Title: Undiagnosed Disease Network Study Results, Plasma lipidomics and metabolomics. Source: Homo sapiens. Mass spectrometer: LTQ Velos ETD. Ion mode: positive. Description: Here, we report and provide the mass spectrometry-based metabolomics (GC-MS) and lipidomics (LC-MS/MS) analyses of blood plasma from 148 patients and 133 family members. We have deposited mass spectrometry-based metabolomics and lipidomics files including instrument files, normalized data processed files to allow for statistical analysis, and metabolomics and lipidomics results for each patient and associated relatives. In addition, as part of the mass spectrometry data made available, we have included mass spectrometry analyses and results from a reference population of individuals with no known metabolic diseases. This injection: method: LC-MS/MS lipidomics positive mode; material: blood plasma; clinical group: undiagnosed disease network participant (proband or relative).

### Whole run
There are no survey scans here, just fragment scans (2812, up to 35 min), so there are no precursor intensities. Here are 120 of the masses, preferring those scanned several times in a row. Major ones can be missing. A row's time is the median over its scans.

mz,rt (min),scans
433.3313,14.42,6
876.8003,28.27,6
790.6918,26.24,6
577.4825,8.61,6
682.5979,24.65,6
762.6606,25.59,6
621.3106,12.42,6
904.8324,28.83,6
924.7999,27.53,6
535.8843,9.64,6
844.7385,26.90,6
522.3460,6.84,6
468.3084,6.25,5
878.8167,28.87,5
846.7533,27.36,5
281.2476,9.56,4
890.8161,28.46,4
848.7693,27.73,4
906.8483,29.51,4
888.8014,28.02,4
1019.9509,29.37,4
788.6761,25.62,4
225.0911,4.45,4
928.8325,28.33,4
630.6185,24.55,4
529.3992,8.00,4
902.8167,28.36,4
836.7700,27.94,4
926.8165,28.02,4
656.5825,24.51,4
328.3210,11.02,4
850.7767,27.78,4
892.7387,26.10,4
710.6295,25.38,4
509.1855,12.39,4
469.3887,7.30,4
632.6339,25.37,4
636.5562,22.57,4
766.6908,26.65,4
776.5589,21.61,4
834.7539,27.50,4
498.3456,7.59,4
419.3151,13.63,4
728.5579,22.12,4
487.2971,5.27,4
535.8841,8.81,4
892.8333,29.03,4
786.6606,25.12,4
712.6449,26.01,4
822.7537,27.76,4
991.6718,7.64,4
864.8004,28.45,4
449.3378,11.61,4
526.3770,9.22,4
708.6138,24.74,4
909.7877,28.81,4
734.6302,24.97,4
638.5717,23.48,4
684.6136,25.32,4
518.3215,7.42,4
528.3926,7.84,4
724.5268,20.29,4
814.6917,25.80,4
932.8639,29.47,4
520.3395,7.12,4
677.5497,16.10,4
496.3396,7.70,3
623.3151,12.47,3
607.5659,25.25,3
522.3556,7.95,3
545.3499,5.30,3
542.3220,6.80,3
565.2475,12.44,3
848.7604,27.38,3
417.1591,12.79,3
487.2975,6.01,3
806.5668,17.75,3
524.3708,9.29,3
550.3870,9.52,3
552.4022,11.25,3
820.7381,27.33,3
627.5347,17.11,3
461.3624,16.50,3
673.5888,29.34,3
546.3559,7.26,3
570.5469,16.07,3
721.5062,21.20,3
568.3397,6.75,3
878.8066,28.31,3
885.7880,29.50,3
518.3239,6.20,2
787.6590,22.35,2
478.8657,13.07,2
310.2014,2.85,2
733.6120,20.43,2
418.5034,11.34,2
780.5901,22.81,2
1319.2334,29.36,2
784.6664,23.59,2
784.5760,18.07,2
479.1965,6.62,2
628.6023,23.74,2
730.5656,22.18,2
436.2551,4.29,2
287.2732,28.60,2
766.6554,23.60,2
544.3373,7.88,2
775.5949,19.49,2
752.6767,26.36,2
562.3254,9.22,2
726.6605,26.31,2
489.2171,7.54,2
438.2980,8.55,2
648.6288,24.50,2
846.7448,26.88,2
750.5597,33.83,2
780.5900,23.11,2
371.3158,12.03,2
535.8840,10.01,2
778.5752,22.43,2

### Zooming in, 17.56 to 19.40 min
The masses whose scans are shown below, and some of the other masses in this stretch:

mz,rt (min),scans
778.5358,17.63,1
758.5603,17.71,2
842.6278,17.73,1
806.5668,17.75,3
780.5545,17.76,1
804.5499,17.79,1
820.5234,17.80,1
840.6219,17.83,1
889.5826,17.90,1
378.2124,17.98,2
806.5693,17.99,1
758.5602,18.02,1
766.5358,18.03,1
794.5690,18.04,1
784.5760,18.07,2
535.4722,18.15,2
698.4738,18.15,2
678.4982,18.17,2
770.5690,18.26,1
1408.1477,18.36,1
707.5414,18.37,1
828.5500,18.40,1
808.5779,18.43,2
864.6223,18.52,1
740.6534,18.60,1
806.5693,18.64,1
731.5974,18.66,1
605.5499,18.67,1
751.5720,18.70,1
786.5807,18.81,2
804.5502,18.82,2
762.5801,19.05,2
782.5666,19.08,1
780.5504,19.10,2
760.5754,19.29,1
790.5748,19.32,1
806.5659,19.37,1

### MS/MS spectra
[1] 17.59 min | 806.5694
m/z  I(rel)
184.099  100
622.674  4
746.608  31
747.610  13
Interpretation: Best ion formula, uncertain: C46H81NO8P+. A better scan would help confirm this.

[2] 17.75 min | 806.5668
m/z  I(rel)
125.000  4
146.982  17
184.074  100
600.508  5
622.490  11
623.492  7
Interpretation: Likely formula C46H80NO8P ([M+H]+, ion C46H81NO8P+). Class: Glycerophospholipids.
Peaks: 125.000 C2H6O4P+; 184.074 C5H15NO4P+

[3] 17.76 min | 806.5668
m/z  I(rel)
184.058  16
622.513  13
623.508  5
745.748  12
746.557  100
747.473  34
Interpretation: Best ion formula, uncertain: C46H81NO8P+. A better scan would help confirm this.

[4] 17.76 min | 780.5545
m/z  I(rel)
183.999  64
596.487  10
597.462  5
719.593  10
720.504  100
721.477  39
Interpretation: Best ion formula, uncertain: C44H79NO8P+.

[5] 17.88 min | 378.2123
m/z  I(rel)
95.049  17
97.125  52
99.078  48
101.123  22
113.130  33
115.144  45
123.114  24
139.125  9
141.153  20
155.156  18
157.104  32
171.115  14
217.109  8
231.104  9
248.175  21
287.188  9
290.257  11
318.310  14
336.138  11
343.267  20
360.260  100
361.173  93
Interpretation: Best ion formula, uncertain: C17H32NO8+. A better scan would help confirm this.

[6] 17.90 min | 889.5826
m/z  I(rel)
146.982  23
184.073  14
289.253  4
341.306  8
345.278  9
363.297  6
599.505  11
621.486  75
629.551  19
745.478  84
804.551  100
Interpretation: Probably PI 38:3, C47H85O13P, as [M+H]+. A better scan would help confirm this.
Peaks: 289.253 C20H33O+; 341.306 C21H41O3+; 345.278 C23H37O2+; 599.505 C39H67O4+; 621.486 C34H70O7P+; 629.551 C41H73O4+; 804.551 C43H81O11P+•

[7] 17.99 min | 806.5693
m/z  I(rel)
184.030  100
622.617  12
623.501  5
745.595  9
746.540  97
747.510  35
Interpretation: Likely formula C46H80NO8P ([M+H]+, ion C46H81NO8P+).

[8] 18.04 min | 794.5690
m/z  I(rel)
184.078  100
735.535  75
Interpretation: Best ion formula, uncertain: C45H81NO8P+. Much of the strong signal is not assigned to this ion.

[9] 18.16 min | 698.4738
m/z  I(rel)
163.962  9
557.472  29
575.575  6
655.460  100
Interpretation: Ion formula C36H70NNaO8P+; adduct and structure open. A better scan would help confirm this.

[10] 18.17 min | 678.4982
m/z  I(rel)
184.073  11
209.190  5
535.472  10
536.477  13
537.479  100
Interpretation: Best ion formula, uncertain: C36H71NO8P+. What was isolated is the M+2 isotope of that ion.

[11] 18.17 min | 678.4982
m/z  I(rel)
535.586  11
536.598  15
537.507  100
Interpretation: Reads as inorganic or metal-containing ion. A better scan would help confirm this.

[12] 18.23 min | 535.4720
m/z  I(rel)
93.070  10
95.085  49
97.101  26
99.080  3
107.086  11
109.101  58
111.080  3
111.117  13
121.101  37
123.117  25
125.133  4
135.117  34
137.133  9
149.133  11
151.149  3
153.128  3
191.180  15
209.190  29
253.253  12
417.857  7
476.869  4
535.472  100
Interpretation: Ion formula C34H63O4+; adduct and structure open. Class: Glycerolipids.
Peaks: 93.070 C7H9+; 95.085 C7H11+; 97.101 C7H13+; 99.080 C6H11O+; 107.086 C8H11+; 109.101 C8H13+; 111.080 C7H11O+; 111.117 C8H15+; 121.101 C9H13+; 123.117 C9H15+; 125.133 C9H17+; 135.117 C10H15+; 137.133 C10H17+; 149.133 C11H17+; 151.149 C11H19+; 153.128 C10H17O+; 191.180 C14H23+; 209.190 C14H25O+; 253.253 C17H33O+; 535.472 C34H63O4+ (precursor)

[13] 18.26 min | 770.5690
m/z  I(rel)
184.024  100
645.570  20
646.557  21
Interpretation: Likely formula C43H80NO8P ([M+H]+, ion C43H81NO8P+). Class: Glycerophospholipids.
Peaks: 184.024 C7H6NO5+; 646.557 C37H77NO5P+

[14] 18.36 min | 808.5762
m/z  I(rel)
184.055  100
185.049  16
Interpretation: Best ion formula, uncertain: C46H81NO8P+. What was isolated is the M+2 isotope of that ion.

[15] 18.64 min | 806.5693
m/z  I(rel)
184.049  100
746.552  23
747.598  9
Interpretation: Best ion formula, uncertain: C46H81NO8P+.

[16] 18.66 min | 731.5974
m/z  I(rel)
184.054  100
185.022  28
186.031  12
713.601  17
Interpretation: Best ion formula, uncertain: C41H82N2O6P+. What was isolated is the M+2 isotope of that ion.

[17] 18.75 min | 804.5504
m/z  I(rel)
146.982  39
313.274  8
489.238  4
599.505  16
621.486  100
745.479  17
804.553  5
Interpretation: Likely formula C44H80NO8P ([M+Na]+, ion C44H80NNaO8P+).
Peaks: 146.982 C2H5NaO4P+; 313.274 C19H37O3+; 489.238 C25H39NaO6P+; 599.505 C39H67O4+; 745.479 C41H71NaO8P+ (C3H9N lost); 804.553 C44H80NNaO8P+ (precursor)

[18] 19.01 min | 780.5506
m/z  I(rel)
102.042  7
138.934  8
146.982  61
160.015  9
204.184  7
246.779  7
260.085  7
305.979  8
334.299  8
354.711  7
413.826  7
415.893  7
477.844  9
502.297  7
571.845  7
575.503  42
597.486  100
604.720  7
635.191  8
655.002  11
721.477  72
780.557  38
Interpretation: Likely formula C42H80NO8P ([M+Na]+, ion C42H80NNaO8P+).
Peaks: 146.982 C2H5NaO4P+; 721.477 C39H71NaO8P+ (C3H9N lost); 780.557 C42H80NNaO8P+ (precursor)

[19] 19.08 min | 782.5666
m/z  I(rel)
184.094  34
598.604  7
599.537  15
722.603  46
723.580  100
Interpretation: Best ion formula, uncertain: C42H82NNaO8P+.

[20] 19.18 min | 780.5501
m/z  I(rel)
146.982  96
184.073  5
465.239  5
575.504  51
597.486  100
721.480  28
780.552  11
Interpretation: Likely formula C42H80NO8P ([M+Na]+, ion C42H80NNaO8P+). Class: Glycerophospholipids.
Peaks: 146.982 C2H5NaO4P+; 465.239 C23H39NaO6P+; 721.480 C39H71NaO8P+ (C3H9N lost); 780.552 C42H80NNaO8P+ (precursor)

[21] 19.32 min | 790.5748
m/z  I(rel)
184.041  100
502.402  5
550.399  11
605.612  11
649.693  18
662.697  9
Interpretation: Best ion formula, uncertain: C46H81NO7P+.

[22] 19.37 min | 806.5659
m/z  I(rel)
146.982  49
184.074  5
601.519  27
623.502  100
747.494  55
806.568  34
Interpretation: Probably PC 36:3, C44H82NO8P, as [M+Na]+.
Peaks: 146.982 C2H5NaO4P+; 747.494 C41H73NaO8P+ (C3H9N lost); 806.568 C44H82NNaO8P+ (precursor)

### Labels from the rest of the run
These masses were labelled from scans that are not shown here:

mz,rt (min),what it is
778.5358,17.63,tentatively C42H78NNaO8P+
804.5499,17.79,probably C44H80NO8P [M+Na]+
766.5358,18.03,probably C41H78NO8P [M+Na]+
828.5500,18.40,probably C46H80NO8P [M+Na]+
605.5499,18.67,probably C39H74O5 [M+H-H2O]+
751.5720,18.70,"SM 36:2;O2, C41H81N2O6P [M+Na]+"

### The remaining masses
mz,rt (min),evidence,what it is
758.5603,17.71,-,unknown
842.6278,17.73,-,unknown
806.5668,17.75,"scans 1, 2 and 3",probably C46H80NO8P [M+H]+
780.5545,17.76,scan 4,tentatively C44H79NO8P+
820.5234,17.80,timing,probably [M+K]+ of the molecule that gives 804.5499 (C44H80NO8P)
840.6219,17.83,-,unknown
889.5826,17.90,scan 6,"likely PI 38:3, C47H85O13P [M+H]+"
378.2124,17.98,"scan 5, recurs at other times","tentatively C17H32NO8+ (perhaps background, or a peak's tail)"
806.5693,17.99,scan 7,probably C46H80NO8P [M+H]+
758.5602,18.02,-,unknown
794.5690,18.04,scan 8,tentatively C45H81NO8P+ (the spectrum may be mixed)
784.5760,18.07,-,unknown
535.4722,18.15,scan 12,C34H63O4+
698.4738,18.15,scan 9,probably C36H70NNaO8P+
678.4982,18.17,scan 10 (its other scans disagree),perhaps an isotope peak of C36H71NO8P+
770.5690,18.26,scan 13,probably C43H80NO8P [M+H]+
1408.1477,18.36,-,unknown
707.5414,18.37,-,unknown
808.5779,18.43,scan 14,perhaps an isotope peak of C46H81NO8P+
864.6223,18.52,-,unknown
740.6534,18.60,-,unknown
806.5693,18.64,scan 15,tentatively C46H81NO8P+
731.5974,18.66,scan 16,perhaps an isotope peak of C41H82N2O6P+
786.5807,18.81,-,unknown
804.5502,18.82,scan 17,probably C44H80NO8P [M+Na]+
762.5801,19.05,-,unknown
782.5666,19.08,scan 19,tentatively C42H82NNaO8P+
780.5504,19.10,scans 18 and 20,probably C42H80NO8P [M+Na]+
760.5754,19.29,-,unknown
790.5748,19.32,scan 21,tentatively C46H81NO7P+
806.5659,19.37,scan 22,"likely PC 36:3, C44H82NO8P [M+Na]+"

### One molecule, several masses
- At 17.79 min, 2 masses probably come from one molecule, C44H80NO8P: 804.5499 [M+Na]+ and 820.5234 [M+K]+.